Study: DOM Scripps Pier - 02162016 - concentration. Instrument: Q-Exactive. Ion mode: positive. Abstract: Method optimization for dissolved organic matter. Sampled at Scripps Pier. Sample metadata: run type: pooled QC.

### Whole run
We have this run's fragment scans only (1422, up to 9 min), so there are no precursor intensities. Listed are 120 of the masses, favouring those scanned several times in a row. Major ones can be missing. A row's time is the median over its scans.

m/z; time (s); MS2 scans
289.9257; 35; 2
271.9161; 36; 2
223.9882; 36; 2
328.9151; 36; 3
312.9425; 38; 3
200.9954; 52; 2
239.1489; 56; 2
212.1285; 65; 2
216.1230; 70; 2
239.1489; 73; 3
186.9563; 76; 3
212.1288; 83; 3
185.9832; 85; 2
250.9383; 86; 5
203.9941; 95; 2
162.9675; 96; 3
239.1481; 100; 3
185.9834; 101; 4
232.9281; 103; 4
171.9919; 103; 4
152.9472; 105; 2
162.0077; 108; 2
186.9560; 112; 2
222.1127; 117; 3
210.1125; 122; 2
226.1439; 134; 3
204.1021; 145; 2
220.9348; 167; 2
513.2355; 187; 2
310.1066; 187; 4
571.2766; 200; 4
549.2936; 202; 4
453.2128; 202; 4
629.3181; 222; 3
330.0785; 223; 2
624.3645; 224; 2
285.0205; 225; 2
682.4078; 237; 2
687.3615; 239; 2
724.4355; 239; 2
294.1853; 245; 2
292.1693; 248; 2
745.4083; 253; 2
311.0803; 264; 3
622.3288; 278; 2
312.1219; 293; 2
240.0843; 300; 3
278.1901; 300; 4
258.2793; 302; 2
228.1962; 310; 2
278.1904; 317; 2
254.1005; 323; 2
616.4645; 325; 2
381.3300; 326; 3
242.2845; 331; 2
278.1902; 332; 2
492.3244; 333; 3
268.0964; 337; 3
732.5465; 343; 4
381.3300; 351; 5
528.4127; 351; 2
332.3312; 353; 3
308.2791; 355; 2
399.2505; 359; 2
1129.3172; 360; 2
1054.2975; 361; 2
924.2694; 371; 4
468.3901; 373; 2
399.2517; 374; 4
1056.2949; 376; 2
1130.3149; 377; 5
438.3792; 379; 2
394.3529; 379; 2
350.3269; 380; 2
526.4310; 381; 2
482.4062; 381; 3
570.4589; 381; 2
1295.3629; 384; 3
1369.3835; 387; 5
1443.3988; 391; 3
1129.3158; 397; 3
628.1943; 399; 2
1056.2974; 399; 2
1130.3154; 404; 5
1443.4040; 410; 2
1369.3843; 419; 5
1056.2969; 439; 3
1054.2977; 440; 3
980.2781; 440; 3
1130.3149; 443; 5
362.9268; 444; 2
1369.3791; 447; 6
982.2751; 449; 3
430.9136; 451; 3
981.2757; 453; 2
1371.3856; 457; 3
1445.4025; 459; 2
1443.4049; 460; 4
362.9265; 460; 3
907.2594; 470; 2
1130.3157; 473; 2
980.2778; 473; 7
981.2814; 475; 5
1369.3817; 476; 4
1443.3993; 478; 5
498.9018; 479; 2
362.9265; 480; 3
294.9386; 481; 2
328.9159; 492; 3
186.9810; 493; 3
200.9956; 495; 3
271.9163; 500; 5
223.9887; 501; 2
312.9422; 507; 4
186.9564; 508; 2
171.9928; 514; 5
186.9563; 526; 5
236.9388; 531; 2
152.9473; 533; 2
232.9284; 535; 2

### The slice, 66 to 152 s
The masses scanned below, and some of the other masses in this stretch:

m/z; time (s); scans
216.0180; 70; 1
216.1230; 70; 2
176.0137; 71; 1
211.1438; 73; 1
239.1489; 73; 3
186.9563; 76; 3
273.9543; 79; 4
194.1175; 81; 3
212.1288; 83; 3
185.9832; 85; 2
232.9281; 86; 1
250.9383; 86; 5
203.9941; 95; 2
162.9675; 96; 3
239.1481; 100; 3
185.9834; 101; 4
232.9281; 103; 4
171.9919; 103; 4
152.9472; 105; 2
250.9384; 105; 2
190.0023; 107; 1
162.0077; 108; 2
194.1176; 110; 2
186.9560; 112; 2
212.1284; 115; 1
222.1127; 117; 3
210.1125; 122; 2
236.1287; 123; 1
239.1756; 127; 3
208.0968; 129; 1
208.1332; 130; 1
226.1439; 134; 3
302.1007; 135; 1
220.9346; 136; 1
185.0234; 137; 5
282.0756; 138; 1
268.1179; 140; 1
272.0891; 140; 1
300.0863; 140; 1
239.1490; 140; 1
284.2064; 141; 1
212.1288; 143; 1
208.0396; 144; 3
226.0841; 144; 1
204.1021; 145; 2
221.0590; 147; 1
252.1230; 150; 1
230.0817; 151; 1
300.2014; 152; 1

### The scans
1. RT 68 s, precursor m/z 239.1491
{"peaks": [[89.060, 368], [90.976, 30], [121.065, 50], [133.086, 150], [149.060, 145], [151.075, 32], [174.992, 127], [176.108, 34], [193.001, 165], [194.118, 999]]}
Composition C10H23O6+; not identified further. Much of the strong signal is not assigned to this ion.

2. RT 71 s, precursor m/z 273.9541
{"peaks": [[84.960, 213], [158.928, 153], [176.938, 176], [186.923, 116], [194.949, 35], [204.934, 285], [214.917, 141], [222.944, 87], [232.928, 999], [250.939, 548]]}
Likely inorganic or metal-containing ion. (p = 0.80)

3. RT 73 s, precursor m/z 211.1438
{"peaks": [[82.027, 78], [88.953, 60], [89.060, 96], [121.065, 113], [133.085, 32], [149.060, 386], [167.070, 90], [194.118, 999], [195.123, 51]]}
C11H19N2O2+; most likely C11H18N2O2 as [M+H]+. No structure assigned. (p = 0.77).
Peaks:
- 121.065 C8H9O+ (C3H10N2O lost)
- 194.118 C11H16NO2+ (NH3 lost)

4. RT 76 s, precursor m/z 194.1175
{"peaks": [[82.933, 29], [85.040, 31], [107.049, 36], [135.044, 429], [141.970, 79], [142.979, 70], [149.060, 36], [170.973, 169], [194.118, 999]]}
Composition C11H16NO2+; not identified further. This scan alone may not settle the call. (p = 0.97).
Peaks:
- 107.049 C7H7O+ (C4H9NO lost)
- 135.044 C8H7O2+ (C3H9N lost)
- 149.060 C9H9O2+ (C2H7N lost)
- 194.118 precursor

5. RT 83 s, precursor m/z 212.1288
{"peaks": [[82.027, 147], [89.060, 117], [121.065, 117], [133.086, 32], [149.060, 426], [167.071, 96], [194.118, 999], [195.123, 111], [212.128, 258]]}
C11H18NO3+; most likely C11H17NO3 as [M+H]+. No structure assigned. (p = 0.87).
Peaks:
- 121.065 C8H9O+ (C3H9NO2 lost)
- 149.060 C9H9O2+
- 167.071 C9H11O3+ (C2H7N lost)
- 194.118 C11H16NO2+ (H2O lost)
- 212.128 precursor

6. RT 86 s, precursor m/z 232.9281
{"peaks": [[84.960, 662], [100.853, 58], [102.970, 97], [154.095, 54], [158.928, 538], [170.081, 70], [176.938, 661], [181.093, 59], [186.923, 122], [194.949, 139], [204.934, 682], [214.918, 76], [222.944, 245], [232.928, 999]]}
Likely inorganic or metal-containing ion. (p = 0.80)

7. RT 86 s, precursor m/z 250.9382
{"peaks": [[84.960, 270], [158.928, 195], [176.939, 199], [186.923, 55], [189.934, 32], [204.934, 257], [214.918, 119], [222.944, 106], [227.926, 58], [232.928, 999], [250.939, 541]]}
Likely inorganic or metal-containing ion. (p = 0.80)

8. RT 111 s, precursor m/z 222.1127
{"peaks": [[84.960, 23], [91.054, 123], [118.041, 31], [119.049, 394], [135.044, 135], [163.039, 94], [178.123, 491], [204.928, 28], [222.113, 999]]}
Composition C12H16NO3+; not identified further. (p = 1.00).
Peaks:
- 91.054 C7H7+ (C5H9NO3 lost)
- 119.049 C8H7O+ (C4H9NO2 lost)
- 135.044 C8H7O2+ (C4H9NO lost)
- 163.039 C9H7O3+ (C3H9N lost)
- 178.123 C11H16NO+ (CO2 lost)
- 222.113 precursor

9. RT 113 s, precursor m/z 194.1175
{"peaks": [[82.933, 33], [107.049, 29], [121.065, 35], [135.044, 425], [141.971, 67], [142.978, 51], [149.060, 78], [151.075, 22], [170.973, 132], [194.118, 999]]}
Composition C11H16NO2+; not identified further. Another ion of the same compound would help confirm this. (p = 0.98).
Peaks:
- 107.049 C7H7O+ (C4H9NO lost)
- 121.065 C8H9O+ (C3H7NO lost)
- 135.044 C8H7O2+ (C3H9N lost)
- 149.060 C9H9O2+ (C2H7N lost)
- 151.075 C9H11O2+ (C2H5N lost)
- 194.118 precursor

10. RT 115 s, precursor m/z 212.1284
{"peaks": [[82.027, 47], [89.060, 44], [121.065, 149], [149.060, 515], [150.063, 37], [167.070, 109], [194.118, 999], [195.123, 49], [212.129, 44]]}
C11H18NO3+; most likely C11H17NO3 as [M+H]+. No structure assigned. (p = 0.99).
Peaks:
- 121.065 C8H9O+ (C3H9NO2 lost)
- 149.060 C9H9O2+
- 167.070 C9H11O3+ (C2H7N lost)
- 194.118 C11H16NO2+ (H2O lost)
- 212.129 precursor
Candidates for C11H17NO3 [M+H]+, with the chance of each:
- Dioxethedrin, CCNC(C)C(O)c1ccc(O)c(O)c1 (27%)
- none of these (73%)

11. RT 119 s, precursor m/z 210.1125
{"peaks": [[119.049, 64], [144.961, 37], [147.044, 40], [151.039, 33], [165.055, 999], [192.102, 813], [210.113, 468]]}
C11H16NO3+; most likely C11H15NO3 as [M+H]+. No structure assigned. (p = 0.97).
Peaks:
- 119.049 C8H7O+ (C3H9NO2 lost)
- 165.055 C9H9O3+ (C2H7N lost)
- 192.102 C11H14NO2+ (H2O lost)
- 210.113 precursor

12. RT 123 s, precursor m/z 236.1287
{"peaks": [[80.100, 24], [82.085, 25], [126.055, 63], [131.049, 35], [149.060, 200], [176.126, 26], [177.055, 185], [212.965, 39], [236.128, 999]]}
Composition C13H18NO3+; not identified further. (p = 1.00).
Peaks:
- 126.055 C6H8NO2+ (C7H10O lost)
- 131.049 C9H7O+ (C4H11NO2 lost)
- 149.060 C9H9O2+ (C4H9NO lost)
- 177.055 C10H9O3+ (C3H9N lost)
- 236.128 precursor

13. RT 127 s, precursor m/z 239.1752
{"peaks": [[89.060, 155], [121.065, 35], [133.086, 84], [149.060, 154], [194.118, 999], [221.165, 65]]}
C13H23N2O2+; most likely C13H22N2O2 as [M+H]+. No structure assigned. (p = 0.98).
Peaks:
- 194.118 C11H16NO2+ (C2H7N lost)
- 221.165 C13H21N2O+ (H2O lost)
Candidates for C13H22N2O2 [M+H]+, with the chance of each:
- CN(C)Cc1cc(CO)cc(CN(C)C)c1O (in silico) (8%)
- 2,6-bis[(dimethylamino)methyl]-4-methoxyphenol, COc1cc(CN(C)C)c(O)c(CN(C)C)c1 (6%)
- CN(C)Cc1cc(CO)c(O)c(CN(C)C)c1 (in silico) (5%)
- none of these (81%)

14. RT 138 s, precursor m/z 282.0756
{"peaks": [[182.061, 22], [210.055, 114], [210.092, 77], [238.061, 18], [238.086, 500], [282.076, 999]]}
C16H12NO4+; most likely C16H11NO4 as [M+H]+. No structure assigned. (p = 0.80).
Peaks:
- 182.061 C12H8NO+ (C4H4O3 lost)
- 210.055 C13H8NO2+ (C3H4O2 lost)
- 210.092 C14H12NO+ (C2O3 lost)
- 238.086 C15H12NO2+ (CO2 lost)
- 282.076 precursor

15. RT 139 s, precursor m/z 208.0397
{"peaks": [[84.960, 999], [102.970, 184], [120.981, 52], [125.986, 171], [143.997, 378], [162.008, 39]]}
Likely calcium adduct ion: CaC7H10N3O2+. (p = 0.80)

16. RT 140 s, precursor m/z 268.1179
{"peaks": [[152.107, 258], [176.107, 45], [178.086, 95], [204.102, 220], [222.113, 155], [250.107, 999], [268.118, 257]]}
C13H18NO5+; most likely C13H17NO5 as [M+H]+. No structure assigned. (p = 0.89).
Peaks:
- 152.107 C9H14NO+ (C4H4O4 lost)
- 176.107 C11H14NO+ (C2H4O4 lost)
- 178.086 C10H12NO2+ (C3H6O3 lost)
- 204.102 C12H14NO2+ (CH2O2 + H2O lost)
- 222.113 C12H16NO3+ (CH2O2 lost)
- 250.107 C13H16NO4+ (H2O lost)
- 268.118 precursor

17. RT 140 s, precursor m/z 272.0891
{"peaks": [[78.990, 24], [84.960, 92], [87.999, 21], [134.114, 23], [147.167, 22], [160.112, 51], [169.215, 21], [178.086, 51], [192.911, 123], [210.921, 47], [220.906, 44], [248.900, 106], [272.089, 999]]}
Likely inorganic or metal-containing ion. (p = 0.80)

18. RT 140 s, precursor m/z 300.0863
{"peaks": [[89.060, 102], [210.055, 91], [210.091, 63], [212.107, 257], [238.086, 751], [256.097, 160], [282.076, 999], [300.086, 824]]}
C16H14NO5+; most likely C16H13NO5 as [M+H]+. No structure assigned. (p = 0.91).
Peaks:
- 210.055 C13H8NO2+ (C3H6O3 lost)
- 210.091 C14H12NO+ (C2H2O4 lost)
- 212.107 C14H14NO+ (C2O4 lost)
- 238.086 C15H12NO2+ (CH2O3 lost)
- 256.097 C15H14NO3+ (CO2 lost)
- 282.076 C16H12NO4+ (H2O lost)
- 300.086 precursor

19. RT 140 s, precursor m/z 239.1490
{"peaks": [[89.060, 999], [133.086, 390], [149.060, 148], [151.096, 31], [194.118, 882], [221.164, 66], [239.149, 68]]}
Composition C10H23O6+; not identified further. (p = 0.99). Class: Organooxygen compounds. May be an in-source fragment.
Peaks:
- 89.060 C4H9O2+ (C6H14O4 lost)
- 133.086 C6H13O3+ (C4H10O3 lost)
- 239.149 precursor

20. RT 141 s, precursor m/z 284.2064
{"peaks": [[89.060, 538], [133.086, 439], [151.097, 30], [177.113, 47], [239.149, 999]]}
Tentatively 3,6,9,12,15-Pentaoxaheptadecan-1-ol, CCOCCOCCOCCOCCOCCO (C12H26O6, [M+NH4]+). (p = 0.54). Class: Organooxygen compounds.
Peaks:
- 89.060 C4H9O2+
- 133.086 C6H13O3+
- 239.149 C10H23O6+ (C2H7N lost)
Candidates for C12H26O6 [M+NH4]+, with the chance of each:
- 3,6,9,12,15-Pentaoxaheptadecan-1-ol, CCOCCOCCOCCOCCOCCO (54%)
- none of these (46%)

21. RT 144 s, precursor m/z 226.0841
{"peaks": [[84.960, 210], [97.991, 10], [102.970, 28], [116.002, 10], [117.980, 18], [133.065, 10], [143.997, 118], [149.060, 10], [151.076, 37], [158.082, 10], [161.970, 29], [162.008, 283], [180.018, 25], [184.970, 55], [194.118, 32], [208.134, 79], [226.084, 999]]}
Likely calcium adduct ion: CaC5H18N2O5+. (p = 0.52)

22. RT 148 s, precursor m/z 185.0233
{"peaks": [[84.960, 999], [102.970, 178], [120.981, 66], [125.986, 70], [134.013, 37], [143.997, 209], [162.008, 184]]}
Likely calcium adduct ion: CaC5H9N2O3+. (p = 0.93)

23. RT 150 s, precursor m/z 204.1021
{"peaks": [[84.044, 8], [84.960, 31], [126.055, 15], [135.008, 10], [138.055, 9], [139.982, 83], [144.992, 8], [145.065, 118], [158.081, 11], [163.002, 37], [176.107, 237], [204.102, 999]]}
Neutral losses: CO to 176.107.

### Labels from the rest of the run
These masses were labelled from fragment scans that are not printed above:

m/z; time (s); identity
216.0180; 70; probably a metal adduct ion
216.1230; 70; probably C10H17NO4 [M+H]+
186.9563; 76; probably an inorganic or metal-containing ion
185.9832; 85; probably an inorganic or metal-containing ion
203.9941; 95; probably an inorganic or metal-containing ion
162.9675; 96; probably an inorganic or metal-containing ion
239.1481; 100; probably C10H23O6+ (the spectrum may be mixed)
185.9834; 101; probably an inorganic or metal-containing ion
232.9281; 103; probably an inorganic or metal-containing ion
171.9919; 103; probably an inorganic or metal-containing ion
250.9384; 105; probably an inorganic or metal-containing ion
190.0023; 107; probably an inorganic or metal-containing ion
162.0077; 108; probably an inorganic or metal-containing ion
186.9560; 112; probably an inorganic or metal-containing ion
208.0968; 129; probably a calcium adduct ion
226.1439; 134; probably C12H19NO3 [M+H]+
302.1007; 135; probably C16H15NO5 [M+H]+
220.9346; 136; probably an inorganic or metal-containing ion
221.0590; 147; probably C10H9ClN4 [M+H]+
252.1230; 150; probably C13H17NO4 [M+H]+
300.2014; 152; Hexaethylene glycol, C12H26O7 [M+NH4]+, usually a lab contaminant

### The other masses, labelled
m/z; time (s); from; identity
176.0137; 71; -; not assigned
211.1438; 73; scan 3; probably C11H18N2O2 [M+H]+
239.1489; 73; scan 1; probably C10H23O6+ (the spectrum may be mixed)
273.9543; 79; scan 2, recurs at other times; probably an inorganic or metal-containing ion (perhaps background, or a peak's tail)
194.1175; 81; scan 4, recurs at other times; probably C11H16NO2+ (perhaps background, or a peak's tail)
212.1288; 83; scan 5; probably C11H17NO3 [M+H]+
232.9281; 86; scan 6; probably an inorganic or metal-containing ion
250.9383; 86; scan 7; probably an inorganic or metal-containing ion
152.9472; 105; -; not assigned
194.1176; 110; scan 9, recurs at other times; probably C11H16NO2+ (perhaps background, or a peak's tail)
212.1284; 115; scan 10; probably C11H17NO3 [M+H]+
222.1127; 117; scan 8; C12H16NO3+
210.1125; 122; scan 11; probably C11H15NO3 [M+H]+
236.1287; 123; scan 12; C13H18NO3+
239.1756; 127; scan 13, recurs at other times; probably C13H22N2O2 [M+H]+ (perhaps background, or a peak's tail)
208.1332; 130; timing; probably [M+H-H2O]+ of the molecule that gives 226.1439 (C12H19NO3)
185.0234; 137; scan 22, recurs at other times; probably a calcium adduct ion (perhaps background, or a peak's tail)
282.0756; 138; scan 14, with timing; probably [M+H-H2O]+ of the molecule that gives 300.0863 (C16H13NO5)
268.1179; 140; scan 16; probably C13H17NO5 [M+H]+
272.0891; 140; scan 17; probably an inorganic or metal-containing ion
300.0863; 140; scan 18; probably C16H13NO5 [M+H]+
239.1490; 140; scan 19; C10H23O6+
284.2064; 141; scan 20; tentatively 3,6,9,12,15-Pentaoxaheptadecan-1-ol, C12H26O6 [M+NH4]+, usually a lab contaminant
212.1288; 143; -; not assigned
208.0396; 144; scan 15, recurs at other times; probably a calcium adduct ion (perhaps background, or a peak's tail)
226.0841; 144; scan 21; probably a calcium adduct ion
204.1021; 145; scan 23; not assigned
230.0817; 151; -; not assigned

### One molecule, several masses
- At 134 s, 2 masses probably come from one molecule, C12H19NO3: 226.1439 [M+H]+ and 208.1332 [M+H-H2O]+.
- At 140 s, 2 masses probably come from one molecule, C16H13NO5: 300.0863 [M+H]+ and 282.0756 [M+H-H2O]+.